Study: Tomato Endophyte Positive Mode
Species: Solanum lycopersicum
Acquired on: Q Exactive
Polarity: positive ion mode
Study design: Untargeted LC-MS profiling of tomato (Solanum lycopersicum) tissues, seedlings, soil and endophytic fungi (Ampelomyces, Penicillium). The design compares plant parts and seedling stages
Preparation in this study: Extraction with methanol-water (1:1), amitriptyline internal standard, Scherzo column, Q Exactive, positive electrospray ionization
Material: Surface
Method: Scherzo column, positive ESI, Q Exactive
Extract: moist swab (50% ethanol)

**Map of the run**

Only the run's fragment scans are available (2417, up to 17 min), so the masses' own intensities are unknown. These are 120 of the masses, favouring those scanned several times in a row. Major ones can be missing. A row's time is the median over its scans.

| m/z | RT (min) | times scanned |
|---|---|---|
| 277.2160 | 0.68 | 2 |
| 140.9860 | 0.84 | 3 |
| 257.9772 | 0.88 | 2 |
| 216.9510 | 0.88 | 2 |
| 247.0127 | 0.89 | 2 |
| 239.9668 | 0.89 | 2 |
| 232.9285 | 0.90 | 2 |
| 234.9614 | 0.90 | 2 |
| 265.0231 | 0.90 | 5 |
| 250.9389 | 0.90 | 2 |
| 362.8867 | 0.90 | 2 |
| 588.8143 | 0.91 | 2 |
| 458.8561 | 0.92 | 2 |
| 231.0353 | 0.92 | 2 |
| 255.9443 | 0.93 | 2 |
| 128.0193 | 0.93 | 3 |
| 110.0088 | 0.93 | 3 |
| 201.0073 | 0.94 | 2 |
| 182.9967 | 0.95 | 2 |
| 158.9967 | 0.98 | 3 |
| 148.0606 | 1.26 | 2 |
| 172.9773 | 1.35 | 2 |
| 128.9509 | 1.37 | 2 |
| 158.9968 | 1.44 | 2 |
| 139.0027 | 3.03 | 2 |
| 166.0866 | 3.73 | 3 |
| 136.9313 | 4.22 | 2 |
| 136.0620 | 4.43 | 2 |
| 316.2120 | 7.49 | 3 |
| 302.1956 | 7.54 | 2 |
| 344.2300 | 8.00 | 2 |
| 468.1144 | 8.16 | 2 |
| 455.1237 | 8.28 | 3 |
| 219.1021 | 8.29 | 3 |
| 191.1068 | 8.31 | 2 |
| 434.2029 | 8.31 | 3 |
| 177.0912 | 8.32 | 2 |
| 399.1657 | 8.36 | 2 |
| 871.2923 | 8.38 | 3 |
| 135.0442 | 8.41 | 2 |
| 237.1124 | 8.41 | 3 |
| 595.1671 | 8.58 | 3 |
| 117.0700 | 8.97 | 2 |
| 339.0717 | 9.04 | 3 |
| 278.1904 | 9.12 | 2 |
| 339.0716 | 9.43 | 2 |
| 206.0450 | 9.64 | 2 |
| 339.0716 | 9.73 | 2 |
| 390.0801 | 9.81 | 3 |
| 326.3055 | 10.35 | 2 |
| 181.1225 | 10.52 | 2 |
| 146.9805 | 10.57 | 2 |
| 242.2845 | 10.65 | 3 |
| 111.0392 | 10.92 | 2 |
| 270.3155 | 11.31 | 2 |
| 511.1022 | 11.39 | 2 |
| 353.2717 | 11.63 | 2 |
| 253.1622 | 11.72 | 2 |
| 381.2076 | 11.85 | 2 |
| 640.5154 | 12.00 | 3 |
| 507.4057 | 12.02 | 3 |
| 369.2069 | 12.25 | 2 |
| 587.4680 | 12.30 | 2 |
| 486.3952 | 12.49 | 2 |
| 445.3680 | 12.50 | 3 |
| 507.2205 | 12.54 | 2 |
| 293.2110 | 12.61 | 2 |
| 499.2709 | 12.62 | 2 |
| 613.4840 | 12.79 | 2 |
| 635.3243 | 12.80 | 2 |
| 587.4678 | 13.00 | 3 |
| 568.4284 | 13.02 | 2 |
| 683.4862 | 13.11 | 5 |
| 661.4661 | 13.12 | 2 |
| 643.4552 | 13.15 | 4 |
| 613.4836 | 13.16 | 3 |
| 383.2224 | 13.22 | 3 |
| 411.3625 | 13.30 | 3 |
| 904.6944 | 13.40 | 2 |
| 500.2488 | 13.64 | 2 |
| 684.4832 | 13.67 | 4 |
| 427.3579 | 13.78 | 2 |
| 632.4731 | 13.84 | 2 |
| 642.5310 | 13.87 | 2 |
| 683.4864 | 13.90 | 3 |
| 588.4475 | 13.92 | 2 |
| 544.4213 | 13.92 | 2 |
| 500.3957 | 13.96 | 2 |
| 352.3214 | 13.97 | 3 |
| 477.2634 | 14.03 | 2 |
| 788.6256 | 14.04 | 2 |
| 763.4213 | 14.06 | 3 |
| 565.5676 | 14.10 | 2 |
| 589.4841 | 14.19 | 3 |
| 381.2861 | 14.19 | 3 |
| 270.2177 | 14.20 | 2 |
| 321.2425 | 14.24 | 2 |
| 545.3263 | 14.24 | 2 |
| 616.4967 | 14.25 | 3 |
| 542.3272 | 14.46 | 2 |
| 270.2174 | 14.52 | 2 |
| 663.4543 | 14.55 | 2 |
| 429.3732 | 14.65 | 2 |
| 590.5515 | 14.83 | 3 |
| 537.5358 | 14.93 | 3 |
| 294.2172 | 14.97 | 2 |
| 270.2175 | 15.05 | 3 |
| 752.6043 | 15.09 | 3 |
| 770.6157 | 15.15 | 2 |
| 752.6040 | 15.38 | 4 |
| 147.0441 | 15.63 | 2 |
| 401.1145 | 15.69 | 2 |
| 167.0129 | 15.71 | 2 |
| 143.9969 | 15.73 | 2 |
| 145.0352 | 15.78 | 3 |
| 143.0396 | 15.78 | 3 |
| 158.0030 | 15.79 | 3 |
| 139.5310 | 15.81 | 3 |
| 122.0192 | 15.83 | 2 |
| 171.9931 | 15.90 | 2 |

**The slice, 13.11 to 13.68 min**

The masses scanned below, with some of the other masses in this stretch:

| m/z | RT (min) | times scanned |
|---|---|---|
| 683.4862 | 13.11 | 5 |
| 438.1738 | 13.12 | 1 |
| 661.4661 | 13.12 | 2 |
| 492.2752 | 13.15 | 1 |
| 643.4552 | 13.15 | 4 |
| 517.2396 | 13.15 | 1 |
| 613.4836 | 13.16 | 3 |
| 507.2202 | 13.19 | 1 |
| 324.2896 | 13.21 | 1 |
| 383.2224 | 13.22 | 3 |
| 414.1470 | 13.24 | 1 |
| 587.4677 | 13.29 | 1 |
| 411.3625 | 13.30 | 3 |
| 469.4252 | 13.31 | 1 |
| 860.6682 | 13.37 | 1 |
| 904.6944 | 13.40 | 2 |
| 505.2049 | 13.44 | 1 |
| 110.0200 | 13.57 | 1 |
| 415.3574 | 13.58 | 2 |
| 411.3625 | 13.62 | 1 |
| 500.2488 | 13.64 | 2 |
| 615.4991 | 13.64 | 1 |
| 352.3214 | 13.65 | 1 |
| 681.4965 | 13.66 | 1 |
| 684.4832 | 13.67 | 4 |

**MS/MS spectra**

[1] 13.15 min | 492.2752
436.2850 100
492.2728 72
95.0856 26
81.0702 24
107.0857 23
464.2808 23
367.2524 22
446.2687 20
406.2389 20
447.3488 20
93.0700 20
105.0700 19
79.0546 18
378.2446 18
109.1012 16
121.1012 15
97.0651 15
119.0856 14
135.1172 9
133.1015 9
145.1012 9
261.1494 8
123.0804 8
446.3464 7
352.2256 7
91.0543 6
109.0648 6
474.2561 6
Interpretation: Tentative composition C30H38NO5+. (p = 0.54).
Peak formulas, by exact mass:
  492.2728 = precursor
  464.2808 = C29H38NO4+ (loss of CO)
  446.2687 = C29H36NO3+ (loss of CH2O2)
  436.2850 = C28H38NO3+ (loss of C2O2)
  406.2389 = C26H32NO3+ (loss of C4H6O2)
  378.2446 = C25H32NO2+
  367.2524 = C24H33NO2+•
  261.1494 = C16H21O3+
  145.1012 = C11H13+
  135.1172 = C10H15+
  133.1015 = C10H13+
  123.0804 = C8H11O+
  121.1012 = C9H13+
  119.0856 = C9H11+
  109.1012 = C8H13+
  109.0648 = C7H9O+
  107.0857 = C8H11+
  105.0700 = C8H9+
  97.0651 = C6H9O+
  95.0856 = C7H11+
  93.0700 = C7H9+
  91.0543 = C7H7+
  81.0702 = C6H9+
  79.0546 = C6H7+

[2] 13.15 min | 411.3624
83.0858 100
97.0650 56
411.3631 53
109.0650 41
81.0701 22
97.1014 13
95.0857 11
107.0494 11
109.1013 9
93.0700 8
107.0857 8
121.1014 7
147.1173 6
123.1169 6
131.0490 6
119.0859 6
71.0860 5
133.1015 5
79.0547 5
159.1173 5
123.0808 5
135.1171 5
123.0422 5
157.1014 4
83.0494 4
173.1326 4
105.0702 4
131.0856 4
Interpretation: Ion C29H47O+, likely [M+H]+ of C29H46O; structure open. (p = 0.95). Likely class: Steroids and steroid derivatives.
Possible structures for C29H46O [M+H]+ (probability):
  Stigmasta-4,22-dien-3-one, CCC(C=CC(C)C1CCC2C3CCC4=CC(=O)CCC4(C)C3CCC12C)C(C)C, p=49%
  C=C(C)C(C)(C)CCC(C)C1CCC2C3CCC4=CC(=O)CCC4(C)C3CCC12C, p=4%
  CCC(=CCC(C)C)C(C)C1CCC2C3CCC4=CC(=O)CCC4(C)C3CCC12C, p=4%
  not listed, p=43%
Peak formulas, by exact mass:
  411.3631 = precursor
  173.1326 = C13H17+
  159.1173 = C12H15+
  157.1014 = C12H13+
  147.1173 = C11H15+
  135.1171 = C10H15+
  133.1015 = C10H13+
  131.0490 = C9H7O+
  123.1169 = C9H15+
  123.0808 = C8H11O+
  121.1014 = C9H13+
  119.0859 = C9H11+
  109.1013 = C8H13+
  109.0650 = C7H9O+
  107.0857 = C8H11+
  107.0494 = C7H7O+
  97.1014 = C7H13+
  97.0650 = C6H9O+
  95.0857 = C7H11+
  93.0700 = C7H9+
  83.0858 = C6H11+
  83.0494 = C5H7O+
  81.0701 = C6H9+
  79.0547 = C6H7+
  71.0860 = C5H11+

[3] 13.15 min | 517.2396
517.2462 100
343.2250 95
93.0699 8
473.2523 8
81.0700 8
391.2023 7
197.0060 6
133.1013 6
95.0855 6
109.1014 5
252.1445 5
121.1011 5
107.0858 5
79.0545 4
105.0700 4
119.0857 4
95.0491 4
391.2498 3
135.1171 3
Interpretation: Fragments with one fitting formula: 133.1013 C10H13+, 121.1011 C9H13+, 109.1014 C8H13+, 107.0858 C8H11+, 95.0855 C7H11+, 93.0699 C7H9+, 81.0700 C6H9+.

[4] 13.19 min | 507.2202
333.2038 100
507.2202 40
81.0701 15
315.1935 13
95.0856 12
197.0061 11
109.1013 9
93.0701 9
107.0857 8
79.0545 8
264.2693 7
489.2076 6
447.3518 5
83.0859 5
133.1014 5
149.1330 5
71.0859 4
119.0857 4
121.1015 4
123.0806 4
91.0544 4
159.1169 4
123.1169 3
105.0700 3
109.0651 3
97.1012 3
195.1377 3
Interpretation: Ion C24H36NaO10+, likely [M+Na]+ of C24H36O10; structure open. (p = 0.95).
Peak formulas, by exact mass:
  507.2202 = precursor
  489.2076 = C24H34NaO9+ (loss of H2O)
  333.2038 = C18H30NaO4+
  315.1935 = C18H28NaO3+
  197.0061 = C6H6NaO6+
  149.1330 = C11H17+
  133.1014 = C10H13+
  119.0857 = C9H11+
  109.1013 = C8H13+
  107.0857 = C8H11+
  95.0856 = C7H11+
  93.0701 = C7H9+
  83.0859 = C6H11+
  81.0701 = C6H9+
  79.0545 = C6H7+
  71.0859 = C5H11+

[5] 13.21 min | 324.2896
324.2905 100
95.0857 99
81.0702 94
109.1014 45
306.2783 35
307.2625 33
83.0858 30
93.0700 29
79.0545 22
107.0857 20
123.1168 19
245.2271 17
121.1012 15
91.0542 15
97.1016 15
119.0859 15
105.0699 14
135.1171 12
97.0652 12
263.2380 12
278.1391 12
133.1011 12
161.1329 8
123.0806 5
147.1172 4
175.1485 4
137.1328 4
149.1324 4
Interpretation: Ion C20H38NO2+, likely [M+H]+ of C20H37NO2; structure open. (p = 0.97).
Peak formulas, by exact mass:
  324.2905 = precursor
  307.2625 = C20H35O2+ (loss of NH3)
  306.2783 = C20H36NO+ (loss of H2O)
  263.2380 = C18H31O+ (loss of C2H7NO)
  245.2271 = C18H29+
  175.1485 = C13H19+
  161.1329 = C12H17+
  147.1172 = C11H15+
  135.1171 = C10H15+
  133.1011 = C10H13+
  123.1168 = C9H15+
  123.0806 = C8H11O+
  121.1012 = C9H13+
  119.0859 = C9H11+
  109.1014 = C8H13+
  107.0857 = C8H11+
  105.0699 = C8H9+
  97.1016 = C7H13+
  97.0652 = C6H9O+
  95.0857 = C7H11+
  93.0700 = C7H9+
  91.0542 = C7H7+
  83.0858 = C6H11+
  81.0702 = C6H9+
  79.0545 = C6H7+

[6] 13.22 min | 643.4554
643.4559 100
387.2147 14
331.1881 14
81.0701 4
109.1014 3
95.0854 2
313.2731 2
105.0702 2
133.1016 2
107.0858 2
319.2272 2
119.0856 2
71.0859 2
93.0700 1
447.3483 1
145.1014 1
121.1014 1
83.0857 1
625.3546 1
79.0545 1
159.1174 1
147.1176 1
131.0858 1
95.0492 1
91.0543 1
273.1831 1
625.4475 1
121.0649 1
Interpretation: Ion C37H64NaO7+, likely [M+Na]+ of C37H64O7; structure open. (p = 0.70).
Peak formulas, by exact mass:
  643.4559 = precursor
  447.3483 = C28H47O4+
  387.2147 = C21H32NaO5+
  331.1881 = C18H28NaO4+
  319.2272 = C20H31O3+
  313.2731 = C19H37O3+
  273.1831 = C16H26NaO2+
  159.1174 = C12H15+
  147.1176 = C11H15+
  145.1014 = C11H13+
  133.1016 = C10H13+
  131.0858 = C10H11+
  121.1014 = C9H13+
  119.0856 = C9H11+
  109.1014 = C8H13+
  107.0858 = C8H11+
  105.0702 = C8H9+
  95.0854 = C7H11+
  95.0492 = C6H7O+
  93.0700 = C7H9+
  91.0543 = C7H7+
  83.0857 = C6H11+
  81.0701 = C6H9+
  79.0545 = C6H7+
  71.0859 = C5H11+

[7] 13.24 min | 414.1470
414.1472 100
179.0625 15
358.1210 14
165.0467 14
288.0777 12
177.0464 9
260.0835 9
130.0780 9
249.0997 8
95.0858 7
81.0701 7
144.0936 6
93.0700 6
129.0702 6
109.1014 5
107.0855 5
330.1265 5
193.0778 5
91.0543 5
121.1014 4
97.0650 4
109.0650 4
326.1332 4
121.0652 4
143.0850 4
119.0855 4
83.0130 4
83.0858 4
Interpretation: Tentative composition C23H25ClNO4+. (p = 0.64).
Peak formulas, by exact mass:
  414.1472 = precursor
  358.1210 = C20H21ClNO3+ (loss of C3H4O)
  330.1265 = C19H21ClNO2+ (loss of C4H4O2)
  288.0777 = C16H15ClNO2+
  260.0835 = C15H15ClNO+
  249.0997 = C13H15NO4+•
  193.0778 = C12H14Cl+
  179.0625 = C11H12Cl+
  177.0464 = C11H10Cl+
  165.0467 = C10H10Cl+
  144.0936 = C11H12+•
  143.0850 = C11H11+
  130.0780 = C10H10+•
  129.0702 = C10H9+
  121.1014 = C9H13+
  121.0652 = C8H9O+
  119.0855 = C9H11+
  109.1014 = C8H13+
  109.0650 = C7H9O+
  107.0855 = C8H11+
  97.0650 = C6H9O+
  95.0858 = C7H11+
  93.0700 = C7H9+
  91.0543 = C7H7+
  83.0858 = C6H11+
  83.0130 = C4H3O2+
  81.0701 = C6H9+

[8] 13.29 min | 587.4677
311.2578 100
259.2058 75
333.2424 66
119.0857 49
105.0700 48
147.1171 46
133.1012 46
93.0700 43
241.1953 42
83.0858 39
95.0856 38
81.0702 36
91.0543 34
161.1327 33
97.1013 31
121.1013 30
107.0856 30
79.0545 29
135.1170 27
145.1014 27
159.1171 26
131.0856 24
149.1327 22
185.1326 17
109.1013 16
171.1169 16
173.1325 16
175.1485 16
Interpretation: Ion C37H63O5+, likely [M+H]+ of C37H62O5; structure open. (p = 0.85).
Peak formulas, by exact mass:
  333.2424 = C21H33O3+
  311.2578 = C19H35O3+
  259.2058 = C18H27O+
  241.1953 = C18H25+
  185.1326 = C14H17+
  175.1485 = C13H19+
  173.1325 = C13H17+
  171.1169 = C13H15+
  161.1327 = C12H17+
  159.1171 = C12H15+
  149.1327 = C11H17+
  147.1171 = C11H15+
  145.1014 = C11H13+
  135.1170 = C10H15+
  133.1012 = C10H13+
  131.0856 = C10H11+
  121.1013 = C9H13+
  119.0857 = C9H11+
  109.1013 = C8H13+
  107.0856 = C8H11+
  105.0700 = C8H9+
  97.1013 = C7H13+
  95.0856 = C7H11+
  93.0700 = C7H9+
  91.0543 = C7H7+
  83.0858 = C6H11+
  81.0702 = C6H9+
  79.0545 = C6H7+

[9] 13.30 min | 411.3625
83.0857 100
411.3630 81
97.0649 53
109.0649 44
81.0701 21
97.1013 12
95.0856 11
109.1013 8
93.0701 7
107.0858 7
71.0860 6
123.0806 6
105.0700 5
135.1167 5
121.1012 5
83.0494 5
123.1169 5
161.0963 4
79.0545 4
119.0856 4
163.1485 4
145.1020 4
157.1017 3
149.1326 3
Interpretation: Tentatively Stigmasta-4,22-dien-3-one, CCC(C=CC(C)C1CCC2C3CCC4=CC(=O)CCC4(C)C3CCC12C)C(C)C (C29H46O, [M+H]+). (p = 0.53).
Possible structures for C29H46O [M+H]+ (probability):
  Stigmasta-4,22-dien-3-one, CCC(C=CC(C)C1CCC2C3CCC4=CC(=O)CCC4(C)C3CCC12C)C(C)C, p=53%
  not listed, p=47%
Peak formulas, by exact mass:
  411.3630 = precursor
  161.0963 = C11H13O+
  135.1167 = C10H15+
  123.1169 = C9H15+
  123.0806 = C8H11O+
  121.1012 = C9H13+
  119.0856 = C9H11+
  109.1013 = C8H13+
  109.0649 = C7H9O+
  107.0858 = C8H11+
  105.0700 = C8H9+
  97.1013 = C7H13+
  97.0649 = C6H9O+
  95.0856 = C7H11+
  93.0701 = C7H9+
  83.0857 = C6H11+
  83.0494 = C5H7O+
  81.0701 = C6H9+
  79.0545 = C6H7+
  71.0860 = C5H11+

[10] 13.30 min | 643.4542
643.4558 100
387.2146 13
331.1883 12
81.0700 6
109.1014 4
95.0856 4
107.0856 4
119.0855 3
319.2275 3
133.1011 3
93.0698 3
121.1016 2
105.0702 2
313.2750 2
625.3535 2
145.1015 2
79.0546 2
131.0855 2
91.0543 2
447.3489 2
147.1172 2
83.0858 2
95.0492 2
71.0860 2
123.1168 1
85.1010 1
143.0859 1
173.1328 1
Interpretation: Tentative composition C37H64NaO7+. (p = 0.71).
Peak formulas, by exact mass:
  643.4558 = precursor
  447.3489 = C28H47O4+
  387.2146 = C21H32NaO5+
  331.1883 = C18H28NaO4+
  319.2275 = C20H31O3+
  313.2750 = C19H37O3+
  173.1328 = C13H17+
  147.1172 = C11H15+
  145.1015 = C11H13+
  143.0859 = C11H11+
  133.1011 = C10H13+
  131.0855 = C10H11+
  123.1168 = C9H15+
  121.1016 = C9H13+
  119.0855 = C9H11+
  109.1014 = C8H13+
  107.0856 = C8H11+
  105.0702 = C8H9+
  95.0856 = C7H11+
  95.0492 = C6H7O+
  93.0698 = C7H9+
  91.0543 = C7H7+
  85.1010 = C6H13+
  83.0858 = C6H11+
  81.0700 = C6H9+
  79.0546 = C6H7+
  71.0860 = C5H11+

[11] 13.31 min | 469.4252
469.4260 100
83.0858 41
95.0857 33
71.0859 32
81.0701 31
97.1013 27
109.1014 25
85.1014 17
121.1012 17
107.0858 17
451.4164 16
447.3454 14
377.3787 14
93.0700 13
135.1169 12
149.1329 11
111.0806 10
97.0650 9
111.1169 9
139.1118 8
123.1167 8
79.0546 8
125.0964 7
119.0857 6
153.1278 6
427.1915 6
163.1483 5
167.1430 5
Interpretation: Tentatively the lipid MG 26:1 (C29H56O4, [M+H]+). (p = 0.51).
Peak formulas, by exact mass:
  469.4260 = precursor
  451.4164 = C29H55O3+ (loss of H2O)
  377.3787 = C26H49O+ (loss of C3H8O3)
  167.1430 = C11H19O+
  163.1483 = C12H19+
  153.1278 = C10H17O+
  149.1329 = C11H17+
  139.1118 = C9H15O+
  135.1169 = C10H15+
  125.0964 = C8H13O+
  123.1167 = C9H15+
  121.1012 = C9H13+
  119.0857 = C9H11+
  111.1169 = C8H15+
  111.0806 = C7H11O+
  109.1014 = C8H13+
  107.0858 = C8H11+
  97.1013 = C7H13+
  97.0650 = C6H9O+
  95.0857 = C7H11+
  93.0700 = C7H9+
  85.1014 = C6H13+
  83.0858 = C6H11+
  81.0701 = C6H9+
  79.0546 = C6H7+
  71.0859 = C5H11+

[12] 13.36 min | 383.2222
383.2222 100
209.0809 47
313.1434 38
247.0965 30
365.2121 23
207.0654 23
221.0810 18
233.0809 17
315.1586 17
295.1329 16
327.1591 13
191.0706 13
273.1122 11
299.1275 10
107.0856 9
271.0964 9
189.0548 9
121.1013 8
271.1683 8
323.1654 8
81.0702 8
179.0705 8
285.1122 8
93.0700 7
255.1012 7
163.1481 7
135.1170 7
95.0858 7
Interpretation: Level 4: C24H31O4+.
Peak formulas, by exact mass:
  383.2222 = precursor
  365.2121 = C24H29O3+ (loss of H2O)
  327.1591 = C20H23O4+ (loss of C4H8)
  323.1654 = C21H23O3+ (loss of C3H8O)
  315.1586 = C19H23O4+ (loss of C5H8)
  313.1434 = C19H21O4+ (loss of C5H10)
  299.1275 = C18H19O4+ (loss of C6H12)
  295.1329 = C19H19O3+ (loss of C5H12O)
  285.1122 = C17H17O4+ (loss of C7H14)
  273.1122 = C16H17O4+
  271.1683 = C18H23O2+
  271.0964 = C16H15O4+
  255.1012 = C16H15O3+
  247.0965 = C14H15O4+
  233.0809 = C13H13O4+
  221.0810 = C12H13O4+
  209.0809 = C11H13O4+
  207.0654 = C11H11O4+
  191.0706 = C11H11O3+
  189.0548 = C11H9O3+
  179.0705 = C10H11O3+
  163.1481 = C12H19+
  135.1170 = C10H15+
  121.1013 = C9H13+
  107.0856 = C8H11+
  95.0858 = C7H11+
  93.0700 = C7H9+
  81.0702 = C6H9+

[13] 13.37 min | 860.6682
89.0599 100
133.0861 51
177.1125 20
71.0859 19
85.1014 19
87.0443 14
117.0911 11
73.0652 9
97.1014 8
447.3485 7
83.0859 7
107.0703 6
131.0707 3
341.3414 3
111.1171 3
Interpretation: Tentatively CCCCCCCCCCCCCCCCCCOCCOCCOCCOCCOCCOCCOCCOCCOCCOCCOCCOCCOCCO or a related isomer (C44H90O14, [M+NH4]+). (p = 0.59).
Peak formulas, by exact mass:
  447.3485 = C28H47O4+
  177.1125 = C8H17O4+
  133.0861 = C6H13O3+
  117.0911 = C6H13O2+
  107.0703 = C4H11O3+
  97.1014 = C7H13+
  89.0599 = C4H9O2+
  87.0443 = C4H7O2+
  85.1014 = C6H13+
  83.0859 = C6H11+
  73.0652 = C4H9O+
  71.0859 = C5H11+

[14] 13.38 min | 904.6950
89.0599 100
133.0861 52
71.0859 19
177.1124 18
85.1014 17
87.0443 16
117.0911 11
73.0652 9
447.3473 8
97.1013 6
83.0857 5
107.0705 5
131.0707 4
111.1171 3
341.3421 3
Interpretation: Ion C46H98NO15+, likely [M+NH4]+ of C46H94O15; structure open. (p = 0.87).
Possible structures for C46H94O15 [M+NH4]+ (probability):
  CCCCCCCCCCCCCCCCCCOCCOCCOCCOCCOCCOCCOCCOCCOCCOCCOCCOCCOCCOCCO, p=48%
  not listed, p=52%
Peak formulas, by exact mass:
  447.3473 = C28H47O4+
  177.1124 = C8H17O4+
  133.0861 = C6H13O3+
  131.0707 = C6H11O3+
  117.0911 = C6H13O2+
  107.0705 = C4H11O3+
  97.1013 = C7H13+
  89.0599 = C4H9O2+
  87.0443 = C4H7O2+
  85.1014 = C6H13+
  83.0857 = C6H11+
  73.0652 = C4H9O+
  71.0859 = C5H11+

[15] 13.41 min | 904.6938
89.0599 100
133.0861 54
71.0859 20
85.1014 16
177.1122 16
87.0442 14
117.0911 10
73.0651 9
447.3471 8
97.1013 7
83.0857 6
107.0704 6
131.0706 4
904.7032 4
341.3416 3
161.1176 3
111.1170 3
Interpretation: Ion C46H98NO15+, likely [M+NH4]+ of C46H94O15; structure open. (p = 0.88).
Possible structures for C46H94O15 [M+NH4]+ (probability):
  CCCCCCCCCCCCCCCCCCOCCOCCOCCOCCOCCOCCOCCOCCOCCOCCOCCOCCOCCOCCO, p=48%
  not listed, p=52%
Peak formulas, by exact mass:
  904.7032 = precursor
  447.3471 = C28H47O4+
  177.1122 = C8H17O4+
  133.0861 = C6H13O3+
  131.0706 = C6H11O3+
  117.0911 = C6H13O2+
  107.0704 = C4H11O3+
  97.1013 = C7H13+
  89.0599 = C4H9O2+
  87.0442 = C4H7O2+
  85.1014 = C6H13+
  83.0857 = C6H11+
  73.0651 = C4H9O+
  71.0859 = C5H11+

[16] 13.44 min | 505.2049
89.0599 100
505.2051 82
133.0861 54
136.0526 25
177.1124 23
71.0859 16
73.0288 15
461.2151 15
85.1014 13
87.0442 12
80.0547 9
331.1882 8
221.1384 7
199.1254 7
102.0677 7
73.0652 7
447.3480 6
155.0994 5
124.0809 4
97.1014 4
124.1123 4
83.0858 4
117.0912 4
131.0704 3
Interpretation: Ion C24H34NaO10+, likely [M+Na]+ of C24H34O10; structure open. (p = 0.77).
Peak formulas, by exact mass:
  505.2051 = precursor
  461.2151 = C23H34NaO8+ (loss of CO2)
  331.1882 = C18H28NaO4+
  221.1384 = C10H21O5+
  177.1124 = C8H17O4+
  136.0526 = C8H8O2+•
  133.0861 = C6H13O3+
  97.1014 = C7H13+
  89.0599 = C4H9O2+
  87.0442 = C4H7O2+
  85.1014 = C6H13+
  83.0858 = C6H11+
  73.0652 = C4H9O+
  73.0288 = C3H5O2+
  71.0859 = C5H11+

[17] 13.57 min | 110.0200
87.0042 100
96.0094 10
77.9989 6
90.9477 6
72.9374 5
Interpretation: Likely inorganic or metal-containing ion. (p = 0.92)

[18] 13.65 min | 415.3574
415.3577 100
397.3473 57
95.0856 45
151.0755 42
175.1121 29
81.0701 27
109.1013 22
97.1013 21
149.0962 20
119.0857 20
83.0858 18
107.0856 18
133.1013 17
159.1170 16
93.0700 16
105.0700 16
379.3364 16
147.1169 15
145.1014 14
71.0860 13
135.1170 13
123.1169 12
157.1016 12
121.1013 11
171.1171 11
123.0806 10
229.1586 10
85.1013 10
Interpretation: Ion C28H47O2+, likely [M+H]+ of C28H46O2; structure open. (p = 0.82). Likely class: Steroids and steroid derivatives.
Possible structures for C28H46O2 [M+H]+ (probability):
  7-Ketocampesterol, CC(C)C(C)CCC(C)C1CCC2C3C(=O)C=C4CC(O)CCC4(C)C3CCC12C, p=12%
  CC(C)C(C)CCC(C)C1CCC2C3C(C=O)=C4CC(O)CCC4(C)C3CCC12C, p=10%
  5a-Campestan-3,6-dion, CC(C)C(C)CCC(C)C1CCC2C3CC(=O)C4CC(=O)CCC4(C)C3CCC12C, p=4%
  CCC(CCCC1CCC2C3C(=O)C=C4CC(O)CCC4(C)C3CCC12C)C(C)C, p=4%
  CC(CCCC(C)(C)C)C1CCC2C3C(=O)C=C4CC(O)CCC4(C)C3CCC12C, p=3%
  not listed, p=67%
Peak formulas, by exact mass:
  415.3577 = precursor
  397.3473 = C28H45O+ (loss of H2O)
  379.3364 = C28H43+ (loss of 2 H2O)
  229.1586 = C16H21O+
  175.1121 = C12H15O+
  171.1171 = C13H15+
  159.1170 = C12H15+
  157.1016 = C12H13+
  151.0755 = C9H11O2+
  149.0962 = C10H13O+
  147.1169 = C11H15+
  145.1014 = C11H13+
  135.1170 = C10H15+
  133.1013 = C10H13+
  123.1169 = C9H15+
  123.0806 = C8H11O+
  121.1013 = C9H13+
  119.0857 = C9H11+
  109.1013 = C8H13+
  107.0856 = C8H11+
  105.0700 = C8H9+
  97.1013 = C7H13+
  95.0856 = C7H11+
  93.0700 = C7H9+
  85.1013 = C6H13+
  83.0858 = C6H11+
  81.0701 = C6H9+
  71.0860 = C5H11+

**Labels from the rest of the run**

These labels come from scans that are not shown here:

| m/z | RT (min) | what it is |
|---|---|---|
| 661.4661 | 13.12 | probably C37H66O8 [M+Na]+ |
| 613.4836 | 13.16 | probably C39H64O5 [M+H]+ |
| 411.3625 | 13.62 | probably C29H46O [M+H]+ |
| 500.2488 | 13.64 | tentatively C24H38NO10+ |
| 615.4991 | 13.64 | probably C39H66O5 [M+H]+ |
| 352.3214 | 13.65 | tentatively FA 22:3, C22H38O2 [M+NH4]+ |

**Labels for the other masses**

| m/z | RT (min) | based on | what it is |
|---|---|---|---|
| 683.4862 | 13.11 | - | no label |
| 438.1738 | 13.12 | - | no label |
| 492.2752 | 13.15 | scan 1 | tentatively C30H38NO5+ |
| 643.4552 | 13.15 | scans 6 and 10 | probably C37H64O7 [M+Na]+ |
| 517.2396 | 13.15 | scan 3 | no label |
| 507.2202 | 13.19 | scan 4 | probably C24H36O10 [M+Na]+ |
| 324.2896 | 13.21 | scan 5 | probably C20H37NO2 [M+H]+ |
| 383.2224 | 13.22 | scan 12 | C24H31O4+ |
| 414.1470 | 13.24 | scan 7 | tentatively C23H25ClNO4+ |
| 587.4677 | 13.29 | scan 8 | probably C37H62O5 [M+H]+ |
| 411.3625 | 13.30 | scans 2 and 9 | tentatively Stigmasta-4,22-dien-3-one, C29H46O [M+H]+ |
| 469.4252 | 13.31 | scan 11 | tentatively MG 26:1, C29H56O4 [M+H]+ |
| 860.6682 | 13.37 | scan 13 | tentatively CCCCCCCCCCCCCCCCCCOCCOCCOCCOCCOCCOCCOCCOCCOCCOCCOCCOCCOCCO or an isomer, C44H90O14 [M+NH4]+, usually a lab contaminant |
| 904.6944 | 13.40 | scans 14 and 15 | probably C46H94O15 [M+NH4]+ |
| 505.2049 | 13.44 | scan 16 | probably C24H34O10 [M+Na]+ |
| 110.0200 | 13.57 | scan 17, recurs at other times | probably an inorganic or metal-containing ion (perhaps background, or a peak's tail) |
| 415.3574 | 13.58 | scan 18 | probably C28H46O2 [M+H]+ |
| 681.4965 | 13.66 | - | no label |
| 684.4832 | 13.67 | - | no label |